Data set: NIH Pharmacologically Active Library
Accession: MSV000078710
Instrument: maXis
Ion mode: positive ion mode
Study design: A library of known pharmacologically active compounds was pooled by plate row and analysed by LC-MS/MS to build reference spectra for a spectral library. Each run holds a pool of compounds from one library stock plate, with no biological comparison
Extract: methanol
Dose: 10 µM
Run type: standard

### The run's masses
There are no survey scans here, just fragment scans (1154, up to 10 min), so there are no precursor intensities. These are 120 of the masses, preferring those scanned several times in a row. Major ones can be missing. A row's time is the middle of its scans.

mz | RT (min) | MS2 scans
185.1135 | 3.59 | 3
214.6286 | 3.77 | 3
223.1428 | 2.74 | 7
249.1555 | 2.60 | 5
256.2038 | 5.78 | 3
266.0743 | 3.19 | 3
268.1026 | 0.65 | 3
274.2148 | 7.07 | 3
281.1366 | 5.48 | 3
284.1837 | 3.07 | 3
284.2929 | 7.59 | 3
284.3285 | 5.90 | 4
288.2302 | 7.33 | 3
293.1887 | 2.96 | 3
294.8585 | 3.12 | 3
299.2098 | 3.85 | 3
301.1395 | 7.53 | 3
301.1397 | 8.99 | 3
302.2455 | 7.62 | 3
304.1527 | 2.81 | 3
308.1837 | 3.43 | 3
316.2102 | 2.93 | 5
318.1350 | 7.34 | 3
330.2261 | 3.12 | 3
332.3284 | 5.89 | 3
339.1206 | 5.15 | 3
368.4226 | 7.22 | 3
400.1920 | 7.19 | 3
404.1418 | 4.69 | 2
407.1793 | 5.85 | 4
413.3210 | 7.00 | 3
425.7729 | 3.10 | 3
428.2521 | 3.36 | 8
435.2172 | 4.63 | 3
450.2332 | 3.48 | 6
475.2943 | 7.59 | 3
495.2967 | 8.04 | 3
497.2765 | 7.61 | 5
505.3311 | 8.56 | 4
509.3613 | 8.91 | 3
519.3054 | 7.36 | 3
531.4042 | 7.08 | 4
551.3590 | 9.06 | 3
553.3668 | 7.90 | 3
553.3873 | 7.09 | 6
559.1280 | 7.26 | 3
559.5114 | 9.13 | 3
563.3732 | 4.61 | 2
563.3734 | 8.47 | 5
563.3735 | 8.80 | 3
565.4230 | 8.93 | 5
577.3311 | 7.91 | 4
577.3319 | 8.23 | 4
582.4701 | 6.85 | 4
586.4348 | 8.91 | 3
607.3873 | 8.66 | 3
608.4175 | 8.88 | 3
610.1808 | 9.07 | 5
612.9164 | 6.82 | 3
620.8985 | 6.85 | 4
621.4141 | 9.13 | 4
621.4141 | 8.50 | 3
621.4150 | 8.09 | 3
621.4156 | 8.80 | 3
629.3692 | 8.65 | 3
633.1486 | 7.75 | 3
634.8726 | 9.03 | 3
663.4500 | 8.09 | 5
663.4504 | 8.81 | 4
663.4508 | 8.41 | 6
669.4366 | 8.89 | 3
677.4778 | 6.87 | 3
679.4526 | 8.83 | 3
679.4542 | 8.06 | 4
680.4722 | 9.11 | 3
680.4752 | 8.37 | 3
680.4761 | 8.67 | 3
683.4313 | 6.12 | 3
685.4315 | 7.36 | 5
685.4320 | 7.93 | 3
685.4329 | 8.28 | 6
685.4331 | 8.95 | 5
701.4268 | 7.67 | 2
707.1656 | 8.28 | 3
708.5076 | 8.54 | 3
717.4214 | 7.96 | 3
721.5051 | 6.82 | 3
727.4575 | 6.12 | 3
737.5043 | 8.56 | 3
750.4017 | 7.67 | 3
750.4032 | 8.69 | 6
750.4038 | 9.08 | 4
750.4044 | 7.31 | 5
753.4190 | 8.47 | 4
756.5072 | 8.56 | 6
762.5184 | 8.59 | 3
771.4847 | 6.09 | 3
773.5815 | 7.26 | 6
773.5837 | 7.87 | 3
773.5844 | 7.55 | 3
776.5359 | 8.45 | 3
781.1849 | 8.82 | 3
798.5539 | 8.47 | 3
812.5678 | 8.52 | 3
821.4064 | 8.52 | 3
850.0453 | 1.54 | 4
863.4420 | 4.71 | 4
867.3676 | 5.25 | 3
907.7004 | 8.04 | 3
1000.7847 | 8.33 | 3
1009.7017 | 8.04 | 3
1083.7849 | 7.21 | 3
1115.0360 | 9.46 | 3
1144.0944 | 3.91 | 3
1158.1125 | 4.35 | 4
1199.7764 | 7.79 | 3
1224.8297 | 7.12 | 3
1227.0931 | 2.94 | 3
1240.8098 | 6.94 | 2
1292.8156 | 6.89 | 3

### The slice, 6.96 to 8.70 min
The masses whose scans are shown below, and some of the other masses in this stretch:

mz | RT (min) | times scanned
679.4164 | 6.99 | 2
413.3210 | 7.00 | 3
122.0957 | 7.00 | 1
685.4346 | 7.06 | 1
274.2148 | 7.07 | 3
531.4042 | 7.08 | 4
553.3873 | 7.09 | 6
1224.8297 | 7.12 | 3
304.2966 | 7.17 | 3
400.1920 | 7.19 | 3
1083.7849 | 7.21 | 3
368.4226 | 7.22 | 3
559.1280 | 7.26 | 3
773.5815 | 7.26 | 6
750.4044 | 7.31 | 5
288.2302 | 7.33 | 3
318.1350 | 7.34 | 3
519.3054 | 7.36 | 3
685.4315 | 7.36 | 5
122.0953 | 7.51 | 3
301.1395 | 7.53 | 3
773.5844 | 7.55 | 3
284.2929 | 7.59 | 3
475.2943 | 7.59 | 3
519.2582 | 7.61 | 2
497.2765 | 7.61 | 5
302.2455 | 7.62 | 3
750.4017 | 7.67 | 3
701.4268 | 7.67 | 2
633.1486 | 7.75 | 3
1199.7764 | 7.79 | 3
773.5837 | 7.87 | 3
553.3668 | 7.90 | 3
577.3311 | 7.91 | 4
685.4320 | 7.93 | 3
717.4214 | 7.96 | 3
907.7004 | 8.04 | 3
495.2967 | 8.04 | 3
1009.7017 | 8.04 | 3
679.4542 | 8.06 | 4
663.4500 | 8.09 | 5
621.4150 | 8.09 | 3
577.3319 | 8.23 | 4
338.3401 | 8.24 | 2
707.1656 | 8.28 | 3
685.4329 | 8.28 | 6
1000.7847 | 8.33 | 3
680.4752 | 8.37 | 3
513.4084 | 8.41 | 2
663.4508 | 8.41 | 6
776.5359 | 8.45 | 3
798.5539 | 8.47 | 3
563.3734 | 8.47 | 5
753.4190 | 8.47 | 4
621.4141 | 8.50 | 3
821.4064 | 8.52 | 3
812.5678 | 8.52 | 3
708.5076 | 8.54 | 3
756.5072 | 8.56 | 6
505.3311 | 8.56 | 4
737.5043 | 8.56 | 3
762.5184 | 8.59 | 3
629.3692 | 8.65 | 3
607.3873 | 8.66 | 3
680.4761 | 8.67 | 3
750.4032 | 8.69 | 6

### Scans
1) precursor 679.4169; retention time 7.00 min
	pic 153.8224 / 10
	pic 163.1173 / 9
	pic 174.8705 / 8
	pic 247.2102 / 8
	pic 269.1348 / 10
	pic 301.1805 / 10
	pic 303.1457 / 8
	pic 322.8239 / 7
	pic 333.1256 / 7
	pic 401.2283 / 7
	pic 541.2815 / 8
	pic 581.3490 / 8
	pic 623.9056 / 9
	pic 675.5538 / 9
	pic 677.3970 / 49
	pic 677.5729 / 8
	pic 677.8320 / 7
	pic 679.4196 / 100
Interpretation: Best ion formula, uncertain: C39H60NaO8+. Another ion of the same compound would help confirm this.

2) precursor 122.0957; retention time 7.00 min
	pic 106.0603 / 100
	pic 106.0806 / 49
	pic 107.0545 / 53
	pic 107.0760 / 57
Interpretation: The ion is C8H12N+. Some main peaks are unassigned, so the spectrum may be mixed.

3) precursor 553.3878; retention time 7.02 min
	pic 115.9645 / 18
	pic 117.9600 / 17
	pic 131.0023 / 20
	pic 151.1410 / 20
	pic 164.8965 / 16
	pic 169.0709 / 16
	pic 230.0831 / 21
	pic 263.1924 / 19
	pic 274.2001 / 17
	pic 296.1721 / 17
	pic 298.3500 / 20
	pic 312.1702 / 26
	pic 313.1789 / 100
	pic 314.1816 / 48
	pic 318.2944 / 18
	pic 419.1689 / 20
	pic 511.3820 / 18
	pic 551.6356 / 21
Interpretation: Best ion formula, uncertain: C33H54NaO5+. This scan alone may not settle the call.

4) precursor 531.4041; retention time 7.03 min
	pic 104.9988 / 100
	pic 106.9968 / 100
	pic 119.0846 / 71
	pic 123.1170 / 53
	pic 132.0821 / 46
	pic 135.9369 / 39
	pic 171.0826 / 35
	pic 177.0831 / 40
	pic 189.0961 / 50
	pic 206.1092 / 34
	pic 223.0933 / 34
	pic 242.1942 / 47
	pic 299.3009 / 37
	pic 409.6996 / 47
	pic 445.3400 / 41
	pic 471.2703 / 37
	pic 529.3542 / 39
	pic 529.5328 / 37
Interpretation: Best ion formula, uncertain: C30H59O5S+. This scan alone may not settle the call.

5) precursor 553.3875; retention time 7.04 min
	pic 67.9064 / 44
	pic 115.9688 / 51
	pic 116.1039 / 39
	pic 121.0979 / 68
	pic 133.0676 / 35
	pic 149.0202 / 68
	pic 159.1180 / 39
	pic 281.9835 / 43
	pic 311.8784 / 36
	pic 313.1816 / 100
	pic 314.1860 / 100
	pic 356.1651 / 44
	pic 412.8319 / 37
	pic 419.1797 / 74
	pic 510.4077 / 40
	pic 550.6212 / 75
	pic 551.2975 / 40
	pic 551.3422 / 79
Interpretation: Best ion formula, uncertain: C33H54NaO5+. This scan alone may not settle the call.

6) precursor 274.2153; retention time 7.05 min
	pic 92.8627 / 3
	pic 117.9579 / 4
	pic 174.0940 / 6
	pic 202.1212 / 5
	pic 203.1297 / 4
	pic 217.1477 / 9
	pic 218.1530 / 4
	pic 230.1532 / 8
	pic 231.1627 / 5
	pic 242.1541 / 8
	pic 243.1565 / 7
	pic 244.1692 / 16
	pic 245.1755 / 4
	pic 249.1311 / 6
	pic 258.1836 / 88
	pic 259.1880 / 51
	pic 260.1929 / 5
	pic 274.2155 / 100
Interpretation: Likely formula C18H27NO ([M+H]+, ion C18H28NO+). Estimated probability 0.86.
Assigned peaks:
m/z 202.1212 C13H16NO+ (C5H12 lost)
m/z 230.1532 C15H20NO+ (C3H8 lost)
m/z 244.1692 C16H22NO+ (C2H6 lost)
m/z 258.1836 C17H24NO+ (CH4 lost)
m/z 274.2155 C18H28NO+ (precursor)
Ranked candidates for C18H27NO [M+H]+:
5,7-ditert-butyl-2-propan-2-yl-1,3-benzoxazole, CC(C)c1nc2cc(C(C)(C)C)cc(C(C)(C)C)c2o1 (0.28)
CC(C)(C)c1cc(C2=NCCC2)cc(C(C)(C)C)c1O (in silico) (0.13)
4,7-ditert-butyl-5-propan-2-ylfuro[2,3-c]pyridine, CC(C)c1nc(C(C)(C)C)c2occc2c1C(C)(C)C (0.03)
not listed (0.56)

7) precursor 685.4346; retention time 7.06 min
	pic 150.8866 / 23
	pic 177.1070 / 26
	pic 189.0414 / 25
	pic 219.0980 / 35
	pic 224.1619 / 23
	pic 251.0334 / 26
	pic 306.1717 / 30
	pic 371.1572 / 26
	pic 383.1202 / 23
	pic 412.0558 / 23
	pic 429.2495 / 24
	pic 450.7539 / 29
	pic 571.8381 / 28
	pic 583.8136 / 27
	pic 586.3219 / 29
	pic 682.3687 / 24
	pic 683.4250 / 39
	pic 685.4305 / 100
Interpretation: Best ion formula, uncertain: C42H63NaO4P+. Another ion of the same compound would help confirm this.

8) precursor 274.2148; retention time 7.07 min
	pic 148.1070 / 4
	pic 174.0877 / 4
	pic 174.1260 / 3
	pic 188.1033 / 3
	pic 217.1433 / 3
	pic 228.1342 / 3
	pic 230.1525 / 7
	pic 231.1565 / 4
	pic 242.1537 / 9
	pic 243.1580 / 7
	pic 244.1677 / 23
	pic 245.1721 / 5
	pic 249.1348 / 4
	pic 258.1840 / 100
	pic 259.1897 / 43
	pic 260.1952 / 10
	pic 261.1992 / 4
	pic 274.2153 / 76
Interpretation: Likely formula C18H27NO ([M+H]+, ion C18H28NO+). Estimated probability 0.87.
Assigned peaks:
m/z 230.1525 C15H20NO+ (C3H8 lost)
m/z 244.1677 C16H22NO+ (C2H6 lost)
m/z 258.1840 C17H24NO+ (CH4 lost)
m/z 274.2153 C18H28NO+ (precursor)
Ranked candidates for C18H27NO [M+H]+:
5,7-ditert-butyl-2-propan-2-yl-1,3-benzoxazole, CC(C)c1nc2cc(C(C)(C)C)cc(C(C)(C)C)c2o1 (0.28)
CC(C)(C)c1cc(C2=NCCC2)cc(C(C)(C)C)c1O (in silico) (0.13)
4,7-ditert-butyl-5-propan-2-ylfuro[2,3-c]pyridine, CC(C)c1nc(C(C)(C)C)c2occc2c1C(C)(C)C (0.03)
not listed (0.56)

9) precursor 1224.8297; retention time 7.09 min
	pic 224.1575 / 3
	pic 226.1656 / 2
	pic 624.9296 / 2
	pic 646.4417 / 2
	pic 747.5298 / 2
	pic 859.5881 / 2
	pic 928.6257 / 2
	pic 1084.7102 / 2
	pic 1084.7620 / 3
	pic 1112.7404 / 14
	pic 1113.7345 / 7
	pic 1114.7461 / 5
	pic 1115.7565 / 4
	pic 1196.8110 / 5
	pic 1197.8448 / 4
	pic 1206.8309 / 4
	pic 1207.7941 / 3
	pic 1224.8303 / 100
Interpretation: Likely formula C62H111N11O12 ([M+Na]+, ion C62H111N11NaO12+). Estimated probability 0.90. Likely class: Peptidomimetics.
Assigned peaks:
m/z 1206.8309 C62H109N11NaO11+ (H2O lost)
m/z 1207.7941 C62H108N10NaO12+ (NH3 lost)
m/z 1224.8303 C62H111N11NaO12+ (precursor)
Ranked candidates for C62H111N11O12 [M+Na]+:
CC=CCC(C)C(O)C1C(=O)NC(CC)C(=O)N(C)CC(=O)N(C)C(C(C)CC)C(=O)NC(C(C)C)C(=O)N(C)C(CC(C)C)C(=O)NC(C)C(=O)NC(C)C(=O)N(C)C(CC(C)C)C(=O)N(C)C(CC(C)C)C(=O)N(C)C(C(C)C)C(=O)N1C (0.06)
CC=CCC(C)C(O)C1C(=O)NC(CCC)C(=O)N(C)CC(=O)N(C)C(CC(C)C)C(=O)NC(C(C)C)C(=O)N(C)C(CC(C)C)C(=O)NC(C)C(=O)NC(C)C(=O)N(C)C(CC(C)C)C(=O)NC(CC(C)C)C(=O)N(C)C(C(C)C)C(=O)N1C (0.03)
CC=CCC(C)C(O)C1C(=O)NC(C(C)C)C(=O)N(C)CC(=O)N(C)C(CC(C)C)C(=O)NC(C(C)C)C(=O)N(C)C(CC(C)C)C(=O)NC(C)C(=O)NC(C)C(=O)N(C)C(CC(C)C)C(=O)NC(CC(C)C)C(=O)N(C)C(C(C)C)C(=O)N1C (0.03)
not listed (0.88)

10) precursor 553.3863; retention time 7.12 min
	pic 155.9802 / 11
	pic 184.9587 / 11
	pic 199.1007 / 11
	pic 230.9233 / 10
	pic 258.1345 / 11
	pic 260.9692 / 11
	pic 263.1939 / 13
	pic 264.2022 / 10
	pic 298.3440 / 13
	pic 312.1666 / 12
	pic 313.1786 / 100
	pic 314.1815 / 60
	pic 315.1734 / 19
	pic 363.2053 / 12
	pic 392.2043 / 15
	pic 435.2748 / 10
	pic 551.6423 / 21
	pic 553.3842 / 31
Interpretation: [M+Na]+ of C33H54O5; a weak lead is vitamin e succinate, Cc1c(C)c2c(c(C)c1OC(=O)CCC(=O)O)CCC(C)(CCCC(C)CCCC(C)CCCC(C)C)O2 or something close to it. This scan alone may not settle the call. Estimated probability 0.56.

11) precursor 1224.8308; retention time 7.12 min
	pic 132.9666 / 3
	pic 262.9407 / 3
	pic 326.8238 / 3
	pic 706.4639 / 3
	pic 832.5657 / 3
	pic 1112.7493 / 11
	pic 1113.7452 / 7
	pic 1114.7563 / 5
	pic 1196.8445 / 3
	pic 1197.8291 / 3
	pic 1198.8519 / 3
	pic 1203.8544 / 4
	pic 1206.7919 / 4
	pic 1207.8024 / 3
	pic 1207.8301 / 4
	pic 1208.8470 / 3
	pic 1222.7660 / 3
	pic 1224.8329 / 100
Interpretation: Likely formula C62H111N11O12 ([M+Na]+, ion C62H111N11NaO12+). Estimated probability 0.90.
Assigned peaks:
m/z 262.9407 C3N2NaO11+
m/z 1196.8445 C61H111N11NaO11+ (CO lost)
m/z 1197.8291 C61H110N10NaO12+ (HCN lost)
m/z 1207.8024 C62H108N10NaO12+ (NH3 lost)
m/z 1224.8329 C62H111N11NaO12+ (precursor)
Ranked candidates for C62H111N11O12 [M+Na]+:
CC=CCC(C)C(O)C1C(=O)NC(CC)C(=O)N(C)CC(=O)N(C)C(C(C)CC)C(=O)NC(C(C)C)C(=O)N(C)C(CC(C)C)C(=O)NC(C)C(=O)NC(C)C(=O)N(C)C(CC(C)C)C(=O)N(C)C(CC(C)C)C(=O)N(C)C(C(C)C)C(=O)N1C (0.08)
CC=CCC(C)C(O)C1C(=O)NC(CCC)C(=O)N(C)CC(=O)N(C)C(CC(C)C)C(=O)NC(C(C)C)C(=O)N(C)C(CC(C)C)C(=O)NC(C)C(=O)NC(C)C(=O)N(C)C(CC(C)C)C(=O)NC(CC(C)C)C(=O)N(C)C(C(C)C)C(=O)N1C (0.04)
CC=CCC(C)C(O)C1C(=O)NC(C(C)C)C(=O)N(C)CC(=O)N(C)C(CC(C)C)C(=O)NC(C(C)C)C(=O)N(C)C(CC(C)C)C(=O)NC(C)C(=O)NC(C)C(=O)N(C)C(CC(C)C)C(=O)NC(CC(C)C)C(=O)N(C)C(C(C)C)C(=O)N1C (0.04)
CC=CCC(C)C(O)C1NC(=O)C(C(C)C)N(C)C(=O)C(CC(C)C)N(C)C(=O)C(CC(C)C)N(C)C(=O)C(C)NC(=O)C(C)NC(=O)C(CC(C)C)N(C)C(=O)C(C(C)C)NC(=O)C(CC(C)C)N(C)C(=O)CN(C)C(=O)C(C(C)C)NC1=O (0.04)
not listed (0.80)

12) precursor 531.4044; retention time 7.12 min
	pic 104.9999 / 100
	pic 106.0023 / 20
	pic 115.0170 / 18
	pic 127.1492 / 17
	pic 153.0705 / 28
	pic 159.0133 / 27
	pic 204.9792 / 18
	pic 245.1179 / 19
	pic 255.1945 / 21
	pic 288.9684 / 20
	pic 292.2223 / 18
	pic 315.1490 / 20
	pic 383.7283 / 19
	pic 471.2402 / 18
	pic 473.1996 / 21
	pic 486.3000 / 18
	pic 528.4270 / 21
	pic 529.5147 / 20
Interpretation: Elutes with scan 10, and together they fit one molecule, C33H54O5, as [M+Na]+ there and [M+H]+ here. Without that clue: Best ion formula, uncertain: C30H59O5S+. This scan alone may not settle the call. Some main peaks are unassigned, so the spectrum may be mixed.

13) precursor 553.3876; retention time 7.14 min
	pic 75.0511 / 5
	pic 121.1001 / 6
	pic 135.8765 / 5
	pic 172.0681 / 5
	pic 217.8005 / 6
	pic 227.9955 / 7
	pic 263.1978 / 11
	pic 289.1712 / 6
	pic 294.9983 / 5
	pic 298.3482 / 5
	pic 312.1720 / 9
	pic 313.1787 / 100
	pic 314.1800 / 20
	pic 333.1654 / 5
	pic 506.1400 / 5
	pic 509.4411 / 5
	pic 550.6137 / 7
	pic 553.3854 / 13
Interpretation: [M+Na]+ of C33H54O5; a weak lead is vitamin e succinate, Cc1c(C)c2c(c(C)c1OC(=O)CCC(=O)O)CCC(C)(CCCC(C)CCCC(C)CCCC(C)C)O2 or something close to it. Estimated probability 0.59.

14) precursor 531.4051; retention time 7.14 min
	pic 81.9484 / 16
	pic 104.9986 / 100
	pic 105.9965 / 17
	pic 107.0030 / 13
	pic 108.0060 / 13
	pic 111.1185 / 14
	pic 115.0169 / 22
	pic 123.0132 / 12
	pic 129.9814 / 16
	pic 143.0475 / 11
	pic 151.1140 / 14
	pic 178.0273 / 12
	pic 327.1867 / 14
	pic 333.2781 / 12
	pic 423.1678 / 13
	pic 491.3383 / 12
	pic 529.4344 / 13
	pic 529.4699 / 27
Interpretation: Appears at about the same time as scan 10, and the two masses fit one molecule, C33H54O5, as [M+Na]+ there and [M+H]+ here. From this scan alone: Likely Didodecyl 3,3'-sulphinylbispropionate, CCCCCCCCCCCCOC(=O)CC[S+]([O-])CCC(=O)OCCCCCCCCCCCC or a close isomer (C30H58O5S, [M+H]+). Some main peaks are unassigned, so the spectrum may be mixed.

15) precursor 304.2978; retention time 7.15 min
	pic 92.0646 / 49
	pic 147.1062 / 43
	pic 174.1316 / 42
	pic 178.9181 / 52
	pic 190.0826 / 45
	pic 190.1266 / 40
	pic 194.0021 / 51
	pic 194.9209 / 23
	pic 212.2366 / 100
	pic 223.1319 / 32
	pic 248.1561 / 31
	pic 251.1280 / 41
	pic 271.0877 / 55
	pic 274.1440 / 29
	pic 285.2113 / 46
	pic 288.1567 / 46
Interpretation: Best ion formula, uncertain: C21H38N+. This scan alone may not settle the call. Some main peaks are unassigned, so the spectrum may be mixed.

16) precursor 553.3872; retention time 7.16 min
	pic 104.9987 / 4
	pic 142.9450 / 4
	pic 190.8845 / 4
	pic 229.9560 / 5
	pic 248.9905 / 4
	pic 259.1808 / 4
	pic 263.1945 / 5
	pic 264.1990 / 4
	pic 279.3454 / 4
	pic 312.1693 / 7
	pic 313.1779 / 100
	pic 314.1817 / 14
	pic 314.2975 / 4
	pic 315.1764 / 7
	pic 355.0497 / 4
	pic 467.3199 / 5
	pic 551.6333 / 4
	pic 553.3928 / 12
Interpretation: Comes out with scan 14, and the two masses fit one molecule, C30H58O5S, as [M+H]+ there and [M+Na]+ here. From this scan alone: [M+Na]+ of C33H54O5; a weak lead is vitamin e succinate, Cc1c(C)c2c(c(C)c1OC(=O)CCC(=O)O)CCC(C)(CCCC(C)CCCC(C)CCCC(C)C)O2 or something close to it. Estimated probability 0.61.
Assigned peaks:
m/z 263.1945 C15H28NaO2+

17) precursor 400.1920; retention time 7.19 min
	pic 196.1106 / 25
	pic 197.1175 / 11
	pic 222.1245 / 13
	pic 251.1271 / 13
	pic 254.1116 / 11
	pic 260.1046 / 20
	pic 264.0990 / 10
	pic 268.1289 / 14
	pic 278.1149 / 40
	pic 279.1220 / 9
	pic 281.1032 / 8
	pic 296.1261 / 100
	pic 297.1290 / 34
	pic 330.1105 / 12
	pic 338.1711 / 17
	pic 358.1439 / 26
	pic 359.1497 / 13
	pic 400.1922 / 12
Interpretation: Reads as metal adduct ion. Estimated probability 0.59.

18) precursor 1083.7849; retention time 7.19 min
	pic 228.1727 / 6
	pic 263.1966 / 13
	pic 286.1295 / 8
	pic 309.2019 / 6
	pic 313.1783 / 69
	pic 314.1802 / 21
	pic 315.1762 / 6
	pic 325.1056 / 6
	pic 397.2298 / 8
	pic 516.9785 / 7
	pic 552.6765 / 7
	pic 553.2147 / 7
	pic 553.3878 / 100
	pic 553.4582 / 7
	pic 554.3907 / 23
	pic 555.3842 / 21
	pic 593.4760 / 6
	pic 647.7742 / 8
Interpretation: Best ion formula, uncertain: C66H108NaO10+. Another ion of the same compound would help confirm this. Some main peaks are unassigned, so the spectrum may be mixed.

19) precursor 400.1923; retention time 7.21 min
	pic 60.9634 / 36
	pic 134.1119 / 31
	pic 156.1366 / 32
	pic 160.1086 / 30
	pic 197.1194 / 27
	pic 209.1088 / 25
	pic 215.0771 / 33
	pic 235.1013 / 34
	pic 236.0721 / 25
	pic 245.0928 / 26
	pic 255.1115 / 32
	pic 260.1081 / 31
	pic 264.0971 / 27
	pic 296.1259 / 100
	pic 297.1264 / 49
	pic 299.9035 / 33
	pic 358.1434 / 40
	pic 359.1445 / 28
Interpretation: [M+H]+ of C23H29NO3S, probably CCCOC(=O)c1c(-c2ccccc2)nc(CC)c(C(=O)SCC)c1CCC. This scan alone may not settle the call. Estimated probability 0.86.
Assigned peaks:
m/z 156.1366 C9H18NO+
m/z 260.1081 C15H18NOS+
m/z 296.1259 C18H18NO3+
m/z 358.1434 C20H24NO3S+ (C3H6 lost)
Ranked candidates for C23H29NO3S [M+H]+:
CCCOC(=O)c1c(-c2ccccc2)nc(CC)c(C(=O)SCC)c1CCC (0.86)
not listed (0.14)

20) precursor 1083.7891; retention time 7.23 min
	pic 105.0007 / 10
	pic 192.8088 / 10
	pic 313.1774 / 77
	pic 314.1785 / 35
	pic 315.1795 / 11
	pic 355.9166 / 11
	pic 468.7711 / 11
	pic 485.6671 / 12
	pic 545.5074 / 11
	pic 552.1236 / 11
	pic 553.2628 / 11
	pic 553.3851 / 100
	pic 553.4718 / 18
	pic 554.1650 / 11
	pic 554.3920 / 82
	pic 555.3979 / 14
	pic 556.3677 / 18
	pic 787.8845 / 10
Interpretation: Best ion formula, uncertain: C66H108NaO10+. Another ion of the same compound would help confirm this. Some main peaks are unassigned, so the spectrum may be mixed.

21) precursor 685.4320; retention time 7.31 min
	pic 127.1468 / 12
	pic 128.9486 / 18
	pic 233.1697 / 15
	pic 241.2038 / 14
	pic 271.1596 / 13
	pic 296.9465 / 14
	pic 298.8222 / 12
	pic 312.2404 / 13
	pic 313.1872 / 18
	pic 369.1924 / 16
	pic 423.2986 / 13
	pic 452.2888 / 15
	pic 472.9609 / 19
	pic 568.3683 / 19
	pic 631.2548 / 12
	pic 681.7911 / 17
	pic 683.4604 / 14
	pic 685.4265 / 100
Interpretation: Best ion formula, uncertain: C42H63NaO4P+. Another ion of the same compound would help confirm this.

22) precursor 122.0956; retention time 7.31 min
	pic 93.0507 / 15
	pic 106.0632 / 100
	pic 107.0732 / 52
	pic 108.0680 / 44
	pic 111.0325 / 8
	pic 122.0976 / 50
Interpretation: Tentatively N,N-Dimethylaniline, CN(C)c1ccccc1 (C8H11N, [M+H]+). Estimated probability 0.66.
Assigned peaks:
m/z 106.0632 C7H8N+ (CH4 lost)
m/z 122.0976 C8H12N+ (precursor)
Ranked candidates for C8H11N [M+H]+:
N,N-Dimethylaniline, CN(C)c1ccccc1 (0.66)
not listed (0.34)

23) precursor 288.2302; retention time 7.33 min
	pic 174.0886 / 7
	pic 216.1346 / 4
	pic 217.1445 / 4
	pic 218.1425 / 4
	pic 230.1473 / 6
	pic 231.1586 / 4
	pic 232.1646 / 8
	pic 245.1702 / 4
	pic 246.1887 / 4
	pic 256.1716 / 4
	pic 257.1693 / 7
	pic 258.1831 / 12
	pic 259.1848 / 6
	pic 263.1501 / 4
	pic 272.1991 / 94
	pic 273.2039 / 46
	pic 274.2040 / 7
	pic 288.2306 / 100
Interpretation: Best ion formula, uncertain: C19H30NO+. This scan alone may not settle the call. Estimated probability 0.50.
Assigned peaks:
m/z 258.1831 C17H24NO+ (C2H6 lost)
m/z 272.1991 C18H26NO+ (CH4 lost)
m/z 288.2306 C19H30NO+ (precursor)

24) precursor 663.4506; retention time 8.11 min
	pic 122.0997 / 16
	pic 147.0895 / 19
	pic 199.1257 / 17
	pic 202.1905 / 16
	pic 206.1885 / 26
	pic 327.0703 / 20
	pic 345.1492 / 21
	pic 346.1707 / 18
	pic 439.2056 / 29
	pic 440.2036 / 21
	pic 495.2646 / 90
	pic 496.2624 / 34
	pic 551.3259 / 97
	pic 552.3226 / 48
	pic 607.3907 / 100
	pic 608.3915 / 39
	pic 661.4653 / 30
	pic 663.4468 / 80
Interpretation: The ion is C42H64O4P+. Estimated probability 0.97.
Assigned peaks:
m/z 439.2056 C26H32O4P+
m/z 495.2646 C30H40O4P+
m/z 551.3259 C34H48O4P+
m/z 607.3907 C38H56O4P+ (C4H8 lost)
m/z 663.4468 C42H64O4P+ (precursor)
Ranked candidates for C42H63O4P [M+H]+:
Tris(2,4-di-tert-butylphenyl)phosphate, CC(C)(C)c1ccc(OP(=O)(Oc2ccc(C(C)(C)C)cc2C(C)(C)C)Oc2ccc(C(C)(C)C)cc2C(C)(C)C)c(C(C)(C)C)c1 (0.20)
tris(2,6-ditert-butylphenyl) phosphate, CC(C)(C)c1cccc(C(C)(C)C)c1OP(=O)(Oc1c(C(C)(C)C)cccc1C(C)(C)C)Oc1c(C(C)(C)C)cccc1C(C)(C)C (0.04)
not listed (0.76)

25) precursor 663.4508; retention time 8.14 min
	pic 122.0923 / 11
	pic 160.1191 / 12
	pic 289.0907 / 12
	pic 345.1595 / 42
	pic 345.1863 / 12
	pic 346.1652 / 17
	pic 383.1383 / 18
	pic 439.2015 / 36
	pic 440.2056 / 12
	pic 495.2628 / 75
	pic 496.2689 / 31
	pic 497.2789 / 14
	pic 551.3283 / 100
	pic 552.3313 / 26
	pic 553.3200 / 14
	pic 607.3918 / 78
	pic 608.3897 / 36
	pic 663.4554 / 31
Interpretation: The ion is C42H64O4P+. Estimated probability 0.97.
Assigned peaks:
m/z 383.1383 C22H24O4P+
m/z 439.2015 C26H32O4P+
m/z 495.2628 C30H40O4P+
m/z 497.2789 C30H42O4P+
m/z 551.3283 C34H48O4P+
m/z 607.3918 C38H56O4P+ (C4H8 lost)
m/z 663.4554 C42H64O4P+ (precursor)
Ranked candidates for C42H63O4P [M+H]+:
Tris(2,4-di-tert-butylphenyl)phosphate, CC(C)(C)c1ccc(OP(=O)(Oc2ccc(C(C)(C)C)cc2C(C)(C)C)Oc2ccc(C(C)(C)C)cc2C(C)(C)C)c(C(C)(C)C)c1 (0.31)
tris(2,6-ditert-butylphenyl) phosphate, CC(C)(C)c1cccc(C(C)(C)C)c1OP(=O)(Oc1c(C(C)(C)C)cccc1C(C)(C)C)Oc1c(C(C)(C)C)cccc1C(C)(C)C (0.06)
CC(C)(C)c1cc(OP(=O)(Oc2ccc(C(C)(C)C)cc2C(C)(C)C)Oc2ccc(C(C)(C)C)cc2C(C)(C)C)cc(C(C)(C)C)c1 (0.04)
tris(2,5-ditert-butylphenyl) phosphate, CC(C)(C)c1ccc(C(C)(C)C)c(OP(=O)(Oc2cc(C(C)(C)C)ccc2C(C)(C)C)Oc2cc(C(C)(C)C)ccc2C(C)(C)C)c1 (0.03)
not listed (0.56)

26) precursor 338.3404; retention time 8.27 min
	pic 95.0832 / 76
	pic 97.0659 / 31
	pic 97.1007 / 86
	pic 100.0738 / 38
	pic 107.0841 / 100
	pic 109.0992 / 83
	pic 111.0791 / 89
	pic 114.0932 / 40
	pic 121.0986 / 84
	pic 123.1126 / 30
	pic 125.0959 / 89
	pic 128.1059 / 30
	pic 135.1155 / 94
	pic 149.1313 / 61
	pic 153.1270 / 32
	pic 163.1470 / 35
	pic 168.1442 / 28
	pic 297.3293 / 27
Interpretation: The ion is C22H44NO+. Estimated probability 0.91.
Assigned peaks:
m/z 97.0659 C6H9O+
m/z 97.1007 C7H13+
m/z 100.0738 C5H10NO+
m/z 107.0841 C8H11+
m/z 109.0992 C8H13+
m/z 111.0791 C7H11O+
m/z 125.0959 C8H13O+
m/z 128.1059 C7H14NO+
m/z 135.1155 C10H15+
m/z 149.1313 C11H17+
m/z 153.1270 C10H17O+
m/z 163.1470 C12H19+

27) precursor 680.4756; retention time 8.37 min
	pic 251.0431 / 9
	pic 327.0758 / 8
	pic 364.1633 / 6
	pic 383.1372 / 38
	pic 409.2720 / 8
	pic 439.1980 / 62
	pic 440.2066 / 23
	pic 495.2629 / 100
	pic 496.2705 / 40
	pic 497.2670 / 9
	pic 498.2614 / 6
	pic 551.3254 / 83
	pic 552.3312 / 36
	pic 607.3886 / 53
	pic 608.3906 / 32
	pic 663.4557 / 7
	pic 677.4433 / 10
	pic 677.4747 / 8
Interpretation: The ion is C42H67NO4P+. Estimated probability 0.94.
Assigned peaks:
m/z 251.0431 C12H12O4P+
m/z 364.1633 C19H27NO4P+
m/z 383.1372 C22H24O4P+
m/z 439.1980 C26H32O4P+
m/z 495.2629 C30H40O4P+
m/z 551.3254 C34H48O4P+
m/z 607.3886 C38H56O4P+ (C4H11N lost)
m/z 608.3906 C37H55NO4P+ (C5H12 lost)
m/z 663.4557 C42H64O4P+ (NH3 lost)

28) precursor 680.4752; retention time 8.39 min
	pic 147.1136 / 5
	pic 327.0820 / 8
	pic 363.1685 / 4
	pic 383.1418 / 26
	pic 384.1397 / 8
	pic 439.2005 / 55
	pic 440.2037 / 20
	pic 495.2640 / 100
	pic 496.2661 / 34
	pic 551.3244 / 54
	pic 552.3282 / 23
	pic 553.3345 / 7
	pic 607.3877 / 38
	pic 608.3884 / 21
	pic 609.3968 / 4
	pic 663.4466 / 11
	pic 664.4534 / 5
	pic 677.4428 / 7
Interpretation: The ion is C42H67NO4P+. Estimated probability 0.94. Likely class: Organic phosphoric acids and derivatives.
Assigned peaks:
m/z 383.1418 C22H24O4P+
m/z 439.2005 C26H32O4P+
m/z 495.2640 C30H40O4P+
m/z 551.3244 C34H48O4P+
m/z 607.3877 C38H56O4P+ (C4H11N lost)
m/z 608.3884 C37H55NO4P+ (C5H12 lost)
m/z 663.4466 C42H64O4P+ (NH3 lost)
m/z 664.4534 C41H63NO4P+ (CH4 lost)

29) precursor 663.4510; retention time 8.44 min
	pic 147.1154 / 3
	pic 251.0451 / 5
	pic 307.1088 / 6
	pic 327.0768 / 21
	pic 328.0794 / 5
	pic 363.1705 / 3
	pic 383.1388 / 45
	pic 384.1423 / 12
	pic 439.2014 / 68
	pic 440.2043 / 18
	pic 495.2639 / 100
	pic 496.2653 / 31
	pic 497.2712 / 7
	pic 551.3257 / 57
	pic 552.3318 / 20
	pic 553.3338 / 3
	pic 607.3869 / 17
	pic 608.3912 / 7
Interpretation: [M+H]+ of C42H63O4P, probably Tris(2,4-di-tert-butylphenyl)phosphate, CC(C)(C)c1ccc(OP(=O)(Oc2ccc(C(C)(C)C)cc2C(C)(C)C)Oc2ccc(C(C)(C)C)cc2C(C)(C)C)c(C(C)(C)C)c1. Estimated probability 0.84. Likely class: Organic phosphoric acids and derivatives.
Assigned peaks:
m/z 251.0451 C12H12O4P+
m/z 383.1388 C22H24O4P+
m/z 439.2014 C26H32O4P+
m/z 495.2639 C30H40O4P+
m/z 551.3257 C34H48O4P+
m/z 607.3869 C38H56O4P+ (C4H8 lost)
Ranked candidates for C42H63O4P [M+H]+:
Tris(2,4-di-tert-butylphenyl)phosphate, CC(C)(C)c1ccc(OP(=O)(Oc2ccc(C(C)(C)C)cc2C(C)(C)C)Oc2ccc(C(C)(C)C)cc2C(C)(C)C)c(C(C)(C)C)c1 (0.84)
not listed (0.16)

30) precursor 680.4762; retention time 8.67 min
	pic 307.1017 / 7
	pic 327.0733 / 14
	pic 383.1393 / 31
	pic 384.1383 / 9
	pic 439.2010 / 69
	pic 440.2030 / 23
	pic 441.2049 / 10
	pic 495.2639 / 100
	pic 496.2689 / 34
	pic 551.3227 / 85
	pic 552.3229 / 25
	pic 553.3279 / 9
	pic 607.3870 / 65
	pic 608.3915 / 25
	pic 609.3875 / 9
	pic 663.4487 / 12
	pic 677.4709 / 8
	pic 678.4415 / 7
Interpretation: The ion is C42H67NO4P+. Estimated probability 0.94. Likely class: Organic phosphoric acids and derivatives.
Assigned peaks:
m/z 327.0733 C18H16O4P+
m/z 383.1393 C22H24O4P+
m/z 384.1383 C21H23NO4P+
m/z 439.2010 C26H32O4P+
m/z 495.2639 C30H40O4P+
m/z 551.3227 C34H48O4P+
m/z 552.3229 C33H47NO4P+
m/z 607.3870 C38H56O4P+ (C4H11N lost)
m/z 663.4487 C42H64O4P+ (NH3 lost)

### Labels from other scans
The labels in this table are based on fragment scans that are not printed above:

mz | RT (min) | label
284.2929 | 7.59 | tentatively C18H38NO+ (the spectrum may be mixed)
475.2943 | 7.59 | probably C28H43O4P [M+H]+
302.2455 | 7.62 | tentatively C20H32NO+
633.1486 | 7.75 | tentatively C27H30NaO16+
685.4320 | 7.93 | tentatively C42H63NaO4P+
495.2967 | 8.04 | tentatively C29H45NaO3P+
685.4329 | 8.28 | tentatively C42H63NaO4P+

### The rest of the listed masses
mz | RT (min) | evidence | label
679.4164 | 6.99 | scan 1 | tentatively C39H60NaO8+
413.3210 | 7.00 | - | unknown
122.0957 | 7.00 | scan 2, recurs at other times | probably C8H12N+ (the spectrum may be mixed) (perhaps background, or a peak's tail)
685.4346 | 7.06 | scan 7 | tentatively C42H63NaO4P+
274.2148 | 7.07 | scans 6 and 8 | probably C18H27NO [M+H]+
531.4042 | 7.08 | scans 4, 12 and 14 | likely Didodecyl 3,3'-sulphinylbispropionate or an isomer, C30H58O5S [M+H]+ (the spectrum may be mixed), usually a lab contaminant
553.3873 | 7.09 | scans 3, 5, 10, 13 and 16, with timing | tentatively vitamin e succinate or an isomer, C33H54O5 [M+Na]+, though it may just be [M+Na]+ of the molecule that gives 531.4042 (likely Didodecyl 3,3'-sulphinylbispropionate or an isomer), usually a lab contaminant
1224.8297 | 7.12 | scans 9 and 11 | probably C62H111N11O12 [M+Na]+
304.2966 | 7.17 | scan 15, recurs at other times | tentatively C21H38N+ (the spectrum may be mixed) (perhaps background, or a peak's tail)
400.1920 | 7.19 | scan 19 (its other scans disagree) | likely CCCOC(=O)c1c(-c2ccccc2)nc(CC)c(C(=O)SCC)c1CCC, C23H29NO3S [M+H]+
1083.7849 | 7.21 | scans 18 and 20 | tentatively C66H108NaO10+ (the spectrum may be mixed)
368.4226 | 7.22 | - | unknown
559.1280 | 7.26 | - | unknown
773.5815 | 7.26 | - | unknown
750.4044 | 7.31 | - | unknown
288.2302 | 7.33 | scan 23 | tentatively C19H30NO+
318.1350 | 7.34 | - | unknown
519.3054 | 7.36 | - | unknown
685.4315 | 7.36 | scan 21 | tentatively C42H63NaO4P+
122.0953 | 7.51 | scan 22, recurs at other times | tentatively N,N-Dimethylaniline, C8H11N [M+H]+, usually a lab contaminant (perhaps background, or a peak's tail)
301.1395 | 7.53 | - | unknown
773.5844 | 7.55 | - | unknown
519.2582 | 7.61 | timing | probably [M+2Na-H]+ of the molecule that gives 475.2943 (C28H43O4P)
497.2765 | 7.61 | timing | probably [M+Na]+ of the molecule that gives 475.2943 (C28H43O4P)
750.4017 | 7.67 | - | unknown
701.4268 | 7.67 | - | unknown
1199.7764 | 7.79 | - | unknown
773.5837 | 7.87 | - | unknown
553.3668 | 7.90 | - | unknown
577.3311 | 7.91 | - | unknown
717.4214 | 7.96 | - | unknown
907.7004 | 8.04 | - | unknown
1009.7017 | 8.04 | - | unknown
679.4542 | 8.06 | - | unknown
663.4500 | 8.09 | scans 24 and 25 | C42H64O4P+
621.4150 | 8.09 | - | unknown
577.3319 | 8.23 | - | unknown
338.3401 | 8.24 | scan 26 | C22H44NO+
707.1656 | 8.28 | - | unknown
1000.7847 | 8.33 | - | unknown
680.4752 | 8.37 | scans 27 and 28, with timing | probably [M+NH4]+ of the molecule that gives 663.4508 (likely Tris(2,4-di-tert-butylphenyl)phosphate), usually a lab contaminant
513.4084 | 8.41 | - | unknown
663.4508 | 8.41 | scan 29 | likely Tris(2,4-di-tert-butylphenyl)phosphate, C42H63O4P [M+H]+, usually a lab contaminant
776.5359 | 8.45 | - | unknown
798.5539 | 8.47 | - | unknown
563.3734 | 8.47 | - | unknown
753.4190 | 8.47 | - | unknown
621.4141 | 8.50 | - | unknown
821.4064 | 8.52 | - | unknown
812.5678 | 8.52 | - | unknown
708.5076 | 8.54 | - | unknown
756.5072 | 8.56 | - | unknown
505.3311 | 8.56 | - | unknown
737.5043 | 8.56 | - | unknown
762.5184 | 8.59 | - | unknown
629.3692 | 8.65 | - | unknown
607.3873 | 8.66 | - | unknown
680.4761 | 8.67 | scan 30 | C42H67NO4P+
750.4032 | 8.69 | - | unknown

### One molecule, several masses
- At 7.59 min, 3 masses probably come from one molecule, C28H43O4P: 475.2943 [M+H]+, 497.2765 [M+Na]+ and 519.2582 [M+2Na-H]+.
- At 8.41 min, 2 masses probably come from one molecule, likely Tris(2,4-di-tert-butylphenyl)phosphate (C42H63O4P), usually a lab contaminant: 663.4508 [M+H]+ and 680.4752 [M+NH4]+.